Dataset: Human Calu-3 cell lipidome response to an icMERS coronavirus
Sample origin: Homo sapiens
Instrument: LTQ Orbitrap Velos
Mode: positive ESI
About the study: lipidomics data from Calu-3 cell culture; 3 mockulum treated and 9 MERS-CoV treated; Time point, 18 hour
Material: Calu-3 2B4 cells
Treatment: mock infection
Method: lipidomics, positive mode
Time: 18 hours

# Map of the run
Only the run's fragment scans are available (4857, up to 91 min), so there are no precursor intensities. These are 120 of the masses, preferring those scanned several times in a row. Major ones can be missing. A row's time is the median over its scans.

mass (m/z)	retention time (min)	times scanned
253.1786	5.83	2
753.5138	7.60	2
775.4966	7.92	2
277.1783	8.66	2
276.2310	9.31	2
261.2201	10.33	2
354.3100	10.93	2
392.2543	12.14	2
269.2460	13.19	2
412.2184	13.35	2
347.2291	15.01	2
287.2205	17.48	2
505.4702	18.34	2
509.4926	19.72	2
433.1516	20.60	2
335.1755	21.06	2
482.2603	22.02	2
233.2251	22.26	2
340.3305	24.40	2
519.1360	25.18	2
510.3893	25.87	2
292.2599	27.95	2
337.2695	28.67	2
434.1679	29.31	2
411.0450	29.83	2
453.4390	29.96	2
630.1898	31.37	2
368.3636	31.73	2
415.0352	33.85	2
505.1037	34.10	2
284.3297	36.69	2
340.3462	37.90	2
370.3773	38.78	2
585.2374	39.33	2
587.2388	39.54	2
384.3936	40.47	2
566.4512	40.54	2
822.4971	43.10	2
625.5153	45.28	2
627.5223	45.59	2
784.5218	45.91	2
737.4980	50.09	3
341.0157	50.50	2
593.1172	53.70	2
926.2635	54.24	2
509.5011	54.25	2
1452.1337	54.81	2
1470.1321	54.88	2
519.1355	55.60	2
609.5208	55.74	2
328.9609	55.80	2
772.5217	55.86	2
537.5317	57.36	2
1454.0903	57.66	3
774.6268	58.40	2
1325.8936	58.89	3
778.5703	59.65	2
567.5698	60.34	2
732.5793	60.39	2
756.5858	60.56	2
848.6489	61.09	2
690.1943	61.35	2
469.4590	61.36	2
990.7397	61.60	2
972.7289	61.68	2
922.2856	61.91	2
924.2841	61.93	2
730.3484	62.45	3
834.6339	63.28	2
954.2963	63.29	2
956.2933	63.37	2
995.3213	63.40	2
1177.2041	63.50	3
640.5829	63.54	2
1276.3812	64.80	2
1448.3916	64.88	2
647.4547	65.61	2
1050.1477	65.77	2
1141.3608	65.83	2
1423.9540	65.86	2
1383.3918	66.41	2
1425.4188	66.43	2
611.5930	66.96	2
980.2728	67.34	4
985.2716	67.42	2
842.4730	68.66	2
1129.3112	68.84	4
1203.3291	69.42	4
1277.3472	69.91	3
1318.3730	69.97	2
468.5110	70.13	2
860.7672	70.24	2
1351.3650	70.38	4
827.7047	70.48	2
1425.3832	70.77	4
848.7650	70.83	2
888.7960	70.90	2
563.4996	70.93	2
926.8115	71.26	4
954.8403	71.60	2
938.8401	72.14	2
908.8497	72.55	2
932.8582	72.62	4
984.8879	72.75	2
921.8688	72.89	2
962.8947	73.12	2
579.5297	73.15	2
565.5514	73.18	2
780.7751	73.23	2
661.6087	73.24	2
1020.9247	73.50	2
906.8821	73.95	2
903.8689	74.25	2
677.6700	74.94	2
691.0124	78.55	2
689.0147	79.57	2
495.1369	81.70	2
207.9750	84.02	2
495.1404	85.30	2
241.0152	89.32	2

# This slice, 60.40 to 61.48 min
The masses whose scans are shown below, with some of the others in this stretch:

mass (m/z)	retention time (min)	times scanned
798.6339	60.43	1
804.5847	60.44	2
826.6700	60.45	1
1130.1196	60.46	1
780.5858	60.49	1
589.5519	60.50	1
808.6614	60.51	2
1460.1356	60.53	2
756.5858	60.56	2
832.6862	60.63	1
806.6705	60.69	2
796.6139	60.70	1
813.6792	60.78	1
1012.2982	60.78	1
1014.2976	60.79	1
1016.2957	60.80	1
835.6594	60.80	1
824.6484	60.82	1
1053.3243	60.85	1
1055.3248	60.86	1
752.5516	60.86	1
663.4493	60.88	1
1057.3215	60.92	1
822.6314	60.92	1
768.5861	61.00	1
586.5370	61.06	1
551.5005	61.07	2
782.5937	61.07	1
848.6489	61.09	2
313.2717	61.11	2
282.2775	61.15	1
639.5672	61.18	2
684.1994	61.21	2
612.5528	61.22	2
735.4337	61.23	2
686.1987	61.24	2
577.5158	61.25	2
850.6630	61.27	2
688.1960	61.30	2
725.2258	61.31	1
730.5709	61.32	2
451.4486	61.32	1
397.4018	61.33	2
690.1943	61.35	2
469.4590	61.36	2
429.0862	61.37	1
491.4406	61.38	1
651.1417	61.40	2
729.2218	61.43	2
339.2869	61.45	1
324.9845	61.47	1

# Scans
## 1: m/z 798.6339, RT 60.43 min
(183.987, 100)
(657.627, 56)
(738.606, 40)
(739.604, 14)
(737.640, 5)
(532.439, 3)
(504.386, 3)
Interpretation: Tentative composition C46H89NO7P+. This scan alone may not settle the call.

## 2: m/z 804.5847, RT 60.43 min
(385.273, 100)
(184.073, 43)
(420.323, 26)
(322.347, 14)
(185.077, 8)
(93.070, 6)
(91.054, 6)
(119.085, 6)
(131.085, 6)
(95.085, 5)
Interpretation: Assigned product ions: 385.273 C25H37O3+, 184.073 C5H15NO4P+. The ion is C47H83NO7P+. (p = 1.00) Likely class: Glycerophospholipids.

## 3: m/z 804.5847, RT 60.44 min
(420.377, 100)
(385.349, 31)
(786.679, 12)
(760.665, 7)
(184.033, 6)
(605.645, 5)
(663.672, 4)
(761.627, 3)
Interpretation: The ion is C47H83NO7P+. (p = 0.98) Likely class: Glycerophospholipids. This scan alone may not settle the call.

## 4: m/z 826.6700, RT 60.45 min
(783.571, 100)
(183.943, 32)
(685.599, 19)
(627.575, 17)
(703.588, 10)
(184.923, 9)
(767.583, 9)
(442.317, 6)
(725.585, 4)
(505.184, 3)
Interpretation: Tentative composition C48H92NO9+. This scan alone may not settle the call. Some main peaks are unassigned, so the spectrum may be mixed.

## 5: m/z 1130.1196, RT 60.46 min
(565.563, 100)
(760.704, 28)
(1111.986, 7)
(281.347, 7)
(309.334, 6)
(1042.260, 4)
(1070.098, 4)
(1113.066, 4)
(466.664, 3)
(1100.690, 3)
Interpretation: Tentative composition C72H145N4O4+. This ion alone may not settle the call. Some main peaks are unassigned, so the spectrum may be mixed.

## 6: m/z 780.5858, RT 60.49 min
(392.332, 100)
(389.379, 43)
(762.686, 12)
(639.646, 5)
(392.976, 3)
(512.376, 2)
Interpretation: Assigned ions: 392.332 C28H42N+, 389.379 C27H49O+. Tentative composition C45H83NO7P+. (p = 0.61)

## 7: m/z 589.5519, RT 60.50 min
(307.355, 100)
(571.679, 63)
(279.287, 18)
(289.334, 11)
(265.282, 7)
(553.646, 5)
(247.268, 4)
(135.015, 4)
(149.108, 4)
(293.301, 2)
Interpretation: The ion is C39H73O3+. This scan alone may not settle the call.

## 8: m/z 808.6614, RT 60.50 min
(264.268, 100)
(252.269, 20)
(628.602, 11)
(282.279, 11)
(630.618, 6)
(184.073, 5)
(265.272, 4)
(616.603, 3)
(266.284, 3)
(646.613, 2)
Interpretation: Assigned product ions: 630.618 C42H80NO2+, 628.602 C42H78NO2+, 282.279 C18H36NO+, 264.268 C18H34N+, 252.269 C17H34N+. HexCer 18:1;O2/24:2, C48H89NO8, [M+H]+; hexosylceramide by its class-specific fragments.

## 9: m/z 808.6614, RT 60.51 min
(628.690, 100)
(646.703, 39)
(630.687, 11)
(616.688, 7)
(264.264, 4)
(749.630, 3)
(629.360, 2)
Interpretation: The ion is C48H90NO8+. (p = 0.98) Likely class: Sphingolipids. This scan alone may not settle the call.

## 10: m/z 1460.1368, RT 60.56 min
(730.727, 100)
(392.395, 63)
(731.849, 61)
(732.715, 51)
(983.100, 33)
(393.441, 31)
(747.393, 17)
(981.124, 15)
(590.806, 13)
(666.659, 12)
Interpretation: Tentative composition C82H161N2O14P2+. This ion alone may not settle the call. Some main peaks are unassigned, so the spectrum may be mixed.

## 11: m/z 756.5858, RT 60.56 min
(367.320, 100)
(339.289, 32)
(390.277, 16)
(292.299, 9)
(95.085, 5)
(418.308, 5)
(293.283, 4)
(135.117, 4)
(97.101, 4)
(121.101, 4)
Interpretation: Peaks explained: 390.277 C20H41NO4P+, 367.320 C23H43O3+, 339.289 C21H39O3+. The ion is C43H83NO7P+. (p = 0.99) Likely class: Glycerophospholipids.

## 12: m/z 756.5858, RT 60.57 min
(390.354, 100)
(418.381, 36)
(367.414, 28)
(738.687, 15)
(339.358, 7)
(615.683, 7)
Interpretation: The ion is C43H83NO7P+. This scan alone may not settle the call.

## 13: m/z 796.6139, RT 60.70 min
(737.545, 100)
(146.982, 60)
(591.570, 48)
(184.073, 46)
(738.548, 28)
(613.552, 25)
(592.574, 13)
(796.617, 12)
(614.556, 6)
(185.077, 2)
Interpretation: Peaks explained: 737.545 C41H79NaO7P+, 146.982 C2H5NaO4P+. Tentative composition C44H88NNaO7P+. (p = 0.80) Likely class: Glycerophospholipids.

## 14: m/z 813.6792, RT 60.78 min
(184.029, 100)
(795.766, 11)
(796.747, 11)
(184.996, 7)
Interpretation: Likely the lipid SM 42:2;O2 (C47H93N2O6P, [M+H]+). This scan alone may not settle the call. (p = 0.78)

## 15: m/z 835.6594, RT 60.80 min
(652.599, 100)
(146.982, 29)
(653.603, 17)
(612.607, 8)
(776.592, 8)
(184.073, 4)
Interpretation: Comes out with scan 14, and the two masses fit one molecule, C47H93N2O6P, as [M+H]+ there and [M+Na]+ here. That would make the ion C47H93N2NaO6P+.

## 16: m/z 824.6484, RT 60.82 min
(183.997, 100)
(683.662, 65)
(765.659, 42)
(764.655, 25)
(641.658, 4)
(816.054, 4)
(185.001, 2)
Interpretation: Tentative composition C48H91NO7P+.

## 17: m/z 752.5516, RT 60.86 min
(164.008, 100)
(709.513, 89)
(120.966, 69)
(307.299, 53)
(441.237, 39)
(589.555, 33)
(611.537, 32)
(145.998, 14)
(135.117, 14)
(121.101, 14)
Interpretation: Tentative composition C41H80NNaO7P+. This ion alone may not settle the call. (p = 0.82)

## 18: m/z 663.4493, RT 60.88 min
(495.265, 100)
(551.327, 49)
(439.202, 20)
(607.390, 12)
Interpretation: Neutral formula C42H63O4P ([M+H]+); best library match Tris(2,4-di-tert-butylphenyl)phosphate, SMILES CC(C)(C)c1ccc(OP(=O)(Oc2ccc(C(C)(C)C)cc2C(C)(C)C)Oc2ccc(C(C)(C)C)cc2C(C)(C)C)c(C(C)(C)C)c1. Class: Organic acids and derivatives > Organic phosphoric acids and derivatives.

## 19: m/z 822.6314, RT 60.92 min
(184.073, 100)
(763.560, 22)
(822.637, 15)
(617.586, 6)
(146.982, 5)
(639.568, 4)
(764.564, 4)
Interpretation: Likely the lipid PC O-40:5 (C48H88NO7P, [M+H]+). This scan alone may not settle the call. (p = 0.73)

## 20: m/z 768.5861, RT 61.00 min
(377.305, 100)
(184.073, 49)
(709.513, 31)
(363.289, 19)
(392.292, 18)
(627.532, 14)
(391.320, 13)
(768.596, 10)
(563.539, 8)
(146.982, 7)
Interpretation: Tentative composition C44H83NO7P+. (p = 0.81) Likely class: Glycerophospholipids. This scan alone may not settle the call.

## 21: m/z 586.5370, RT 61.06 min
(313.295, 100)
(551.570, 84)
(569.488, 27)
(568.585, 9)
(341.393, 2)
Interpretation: Tentative composition C35H72NO5+. This scan alone may not settle the call.

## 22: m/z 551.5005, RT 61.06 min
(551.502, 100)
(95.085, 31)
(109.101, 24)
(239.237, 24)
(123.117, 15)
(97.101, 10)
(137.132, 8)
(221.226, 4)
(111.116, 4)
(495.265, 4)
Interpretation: Assigned ions: 239.237 C16H31O+, 123.117 C9H15+, 109.101 C8H13+, 95.085 C7H11+. The ion is C35H67O4+. (p = 1.00) Likely class: Glycerolipids.

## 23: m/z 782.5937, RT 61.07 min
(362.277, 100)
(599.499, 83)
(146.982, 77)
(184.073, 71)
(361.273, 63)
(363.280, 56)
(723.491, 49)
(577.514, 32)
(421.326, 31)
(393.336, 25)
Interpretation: Not annotated.

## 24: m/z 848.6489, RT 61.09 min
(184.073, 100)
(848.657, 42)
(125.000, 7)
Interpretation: Peaks explained: 184.073 C5H15NO4P+, 125.000 C2H6O4P+. Likely formula C50H90NO7P ([M+H]+, ion C50H91NO7P+). (p = 0.98) Likely class: Glycerophospholipids.

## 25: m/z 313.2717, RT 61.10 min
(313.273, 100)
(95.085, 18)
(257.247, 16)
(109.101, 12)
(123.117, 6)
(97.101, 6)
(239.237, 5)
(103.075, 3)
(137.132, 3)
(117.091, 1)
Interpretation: Assigned ions: 257.247 C16H33O2+, 123.117 C9H15+, 109.101 C8H13+, 95.085 C7H11+. Likely the lipid MG 16:0 (C19H38O4, [M+H-H2O]+). (p = 0.74)

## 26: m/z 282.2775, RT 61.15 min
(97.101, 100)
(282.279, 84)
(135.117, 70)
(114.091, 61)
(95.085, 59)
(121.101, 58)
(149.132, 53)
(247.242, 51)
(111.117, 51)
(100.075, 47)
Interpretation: Assigned product ions: 135.117 C10H15+, 114.091 C6H12NO+, 97.101 C7H13+. A weak lead: FA 18:1 amide, C18H35NO, [M+H]+. (p = 0.62)

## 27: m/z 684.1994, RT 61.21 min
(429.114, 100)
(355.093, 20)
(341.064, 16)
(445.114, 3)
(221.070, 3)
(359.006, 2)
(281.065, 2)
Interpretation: Likely siloxane background ion. This scan alone may not settle the call. (p = 0.93)

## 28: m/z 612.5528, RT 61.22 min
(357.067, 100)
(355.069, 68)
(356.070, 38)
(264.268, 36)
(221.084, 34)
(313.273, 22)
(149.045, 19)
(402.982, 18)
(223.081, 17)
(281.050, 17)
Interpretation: Fragment formulas: 313.273 C19H37O3+, 264.268 C18H34N+, 149.045 C5H9O5+. Formula only (level 4): ion C37H74NO5+; adduct uncertain.

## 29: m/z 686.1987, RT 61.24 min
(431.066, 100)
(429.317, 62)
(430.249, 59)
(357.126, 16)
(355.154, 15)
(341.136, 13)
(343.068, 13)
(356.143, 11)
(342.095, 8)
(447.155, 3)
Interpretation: Likely siloxane background ion. This scan alone may not settle the call. (p = 0.93)

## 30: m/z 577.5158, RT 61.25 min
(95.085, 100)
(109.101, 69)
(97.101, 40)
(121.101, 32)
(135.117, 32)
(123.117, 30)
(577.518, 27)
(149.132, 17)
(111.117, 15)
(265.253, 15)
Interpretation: Assigned ions: 109.101 C8H13+, 97.101 C7H13+, 95.085 C7H11+. The ion is C37H69O4+. (p = 1.00) Likely class: Glycerolipids.

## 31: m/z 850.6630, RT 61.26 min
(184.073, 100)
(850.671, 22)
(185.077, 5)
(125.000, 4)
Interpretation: Likely formula C50H92NO7P ([M+H]+, ion C50H93NO7P+). (p = 0.91) Likely class: Glycerophospholipids.

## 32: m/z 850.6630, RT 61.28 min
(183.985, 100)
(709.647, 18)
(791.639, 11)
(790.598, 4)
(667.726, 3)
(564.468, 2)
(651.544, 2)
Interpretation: Tentative composition C50H93NO7P+. This scan alone may not settle the call.

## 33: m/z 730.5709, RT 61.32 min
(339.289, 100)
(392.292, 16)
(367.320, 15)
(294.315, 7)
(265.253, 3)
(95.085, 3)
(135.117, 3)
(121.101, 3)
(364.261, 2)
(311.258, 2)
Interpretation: Fragment formulas: 392.292 C20H43NO4P+, 367.320 C23H43O3+, 339.289 C21H39O3+, 294.315 C20H40N+. The ion is C41H81NO7P+. (p = 0.99) Likely class: Glycerophospholipids.

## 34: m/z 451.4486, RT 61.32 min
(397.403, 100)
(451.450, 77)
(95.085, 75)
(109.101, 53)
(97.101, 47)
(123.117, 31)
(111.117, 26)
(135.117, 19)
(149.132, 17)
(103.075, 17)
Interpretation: Tentative composition C30H59O2+. This ion alone may not settle the call. (p = 0.56)

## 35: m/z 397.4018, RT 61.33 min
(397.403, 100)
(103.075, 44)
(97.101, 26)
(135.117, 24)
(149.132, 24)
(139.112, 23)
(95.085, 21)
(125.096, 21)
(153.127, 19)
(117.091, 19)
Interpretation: Fragments: 149.132 C11H17+, 139.112 C9H15O+, 135.117 C10H15+, 103.075 C5H11O2+, 97.101 C7H13+, 95.085 C7H11+. Tentative composition C26H53O2+. (p = 0.85) Likely class: Fatty Acyls.

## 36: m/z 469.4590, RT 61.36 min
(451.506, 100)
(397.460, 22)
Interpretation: Tentative composition C30H61O3+. This scan alone may not settle the call. Some main peaks are unassigned, so the spectrum may be mixed.

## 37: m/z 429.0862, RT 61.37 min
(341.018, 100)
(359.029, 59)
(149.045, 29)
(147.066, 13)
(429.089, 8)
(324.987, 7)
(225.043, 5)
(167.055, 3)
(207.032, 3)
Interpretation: Likely siloxane background ion. (p = 0.95)

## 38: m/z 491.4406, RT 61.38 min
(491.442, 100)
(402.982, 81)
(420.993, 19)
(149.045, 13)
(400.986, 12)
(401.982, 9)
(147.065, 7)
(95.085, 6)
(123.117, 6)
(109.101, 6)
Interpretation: Tentative composition C30H60NaO3+. This ion alone may not settle the call. Some main peaks are unassigned, so the spectrum may be mixed.

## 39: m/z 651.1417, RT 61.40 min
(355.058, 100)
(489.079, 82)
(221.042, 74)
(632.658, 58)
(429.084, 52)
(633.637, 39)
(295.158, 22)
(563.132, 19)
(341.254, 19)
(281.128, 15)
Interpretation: Likely siloxane background ion. This scan alone may not settle the call. (p = 0.93)

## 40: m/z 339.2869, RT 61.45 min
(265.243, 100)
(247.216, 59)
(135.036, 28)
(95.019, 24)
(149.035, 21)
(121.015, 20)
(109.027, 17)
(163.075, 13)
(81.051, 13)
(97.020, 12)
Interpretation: Tentative composition C21H39O3+. This scan alone may not settle the call. Some main peaks are unassigned, so the spectrum may be mixed.

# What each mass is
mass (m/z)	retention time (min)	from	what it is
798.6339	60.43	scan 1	tentatively C46H89NO7P+
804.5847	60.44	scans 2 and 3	C47H83NO7P+
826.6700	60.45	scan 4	tentatively C48H92NO9+ (the spectrum may be mixed)
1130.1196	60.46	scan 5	tentatively C72H145N4O4+ (the spectrum may be mixed)
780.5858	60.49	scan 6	tentatively C45H83NO7P+
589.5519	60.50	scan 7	probably C39H73O3+
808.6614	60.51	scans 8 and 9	HexCer 18:1;O2/24:2, C48H89NO8 [M+H]+
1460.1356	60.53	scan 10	tentatively C82H161N2O14P2+ (the spectrum may be mixed)
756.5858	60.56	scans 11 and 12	C43H83NO7P+
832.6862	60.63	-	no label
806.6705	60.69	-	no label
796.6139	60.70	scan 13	tentatively C44H88NNaO7P+
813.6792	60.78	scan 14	likely SM 42:2;O2, C47H93N2O6P [M+H]+
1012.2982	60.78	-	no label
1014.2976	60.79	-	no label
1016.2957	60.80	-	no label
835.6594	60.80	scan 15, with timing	probably [M+Na]+ of the molecule that gives 813.6792 (likely SM 42:2;O2)
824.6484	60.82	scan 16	tentatively C48H91NO7P+
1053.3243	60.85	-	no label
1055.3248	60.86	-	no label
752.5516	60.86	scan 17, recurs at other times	tentatively C41H80NNaO7P+ (perhaps background, or a peak's tail)
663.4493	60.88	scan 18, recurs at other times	putatively Tris(2,4-di-tert-butylphenyl)phosphate, C42H63O4P [M+H]+, usually a lab contaminant (perhaps background, or a peak's tail)
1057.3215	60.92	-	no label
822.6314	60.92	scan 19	likely PC O-40:5, C48H88NO7P [M+H]+
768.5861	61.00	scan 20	tentatively C44H83NO7P+
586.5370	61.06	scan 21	tentatively C35H72NO5+
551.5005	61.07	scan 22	C35H67O4+
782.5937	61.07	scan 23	no label
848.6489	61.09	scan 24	probably C50H90NO7P [M+H]+
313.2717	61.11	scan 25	likely MG 16:0, C19H38O4 [M+H-H2O]+
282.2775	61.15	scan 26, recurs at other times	tentatively FA 18:1 amide, C18H35NO [M+H]+, usually a lab contaminant (perhaps background, or a peak's tail)
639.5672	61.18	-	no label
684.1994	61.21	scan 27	probably a siloxane background ion
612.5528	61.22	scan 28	C37H74NO5+
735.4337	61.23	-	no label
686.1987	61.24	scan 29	probably a siloxane background ion
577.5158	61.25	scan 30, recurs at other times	C37H69O4+ (perhaps background, or a peak's tail)
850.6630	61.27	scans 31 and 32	probably C50H92NO7P [M+H]+
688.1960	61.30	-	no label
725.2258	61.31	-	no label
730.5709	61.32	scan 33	C41H81NO7P+
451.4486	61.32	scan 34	tentatively C30H59O2+
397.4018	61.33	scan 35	tentatively C26H53O2+
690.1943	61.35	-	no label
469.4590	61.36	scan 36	tentatively C30H61O3+ (the spectrum may be mixed)
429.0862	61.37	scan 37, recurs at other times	probably a siloxane background ion (perhaps background, or a peak's tail)
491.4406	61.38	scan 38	tentatively C30H60NaO3+ (the spectrum may be mixed)
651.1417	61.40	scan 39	probably a siloxane background ion
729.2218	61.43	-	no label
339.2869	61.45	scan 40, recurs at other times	tentatively C21H39O3+ (the spectrum may be mixed) (perhaps background, or a peak's tail)
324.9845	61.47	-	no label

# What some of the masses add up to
- At 60.78 min, 2 masses probably come from one molecule, likely SM 42:2;O2 (C47H93N2O6P): 813.6792 [M+H]+ and 835.6594 [M+Na]+.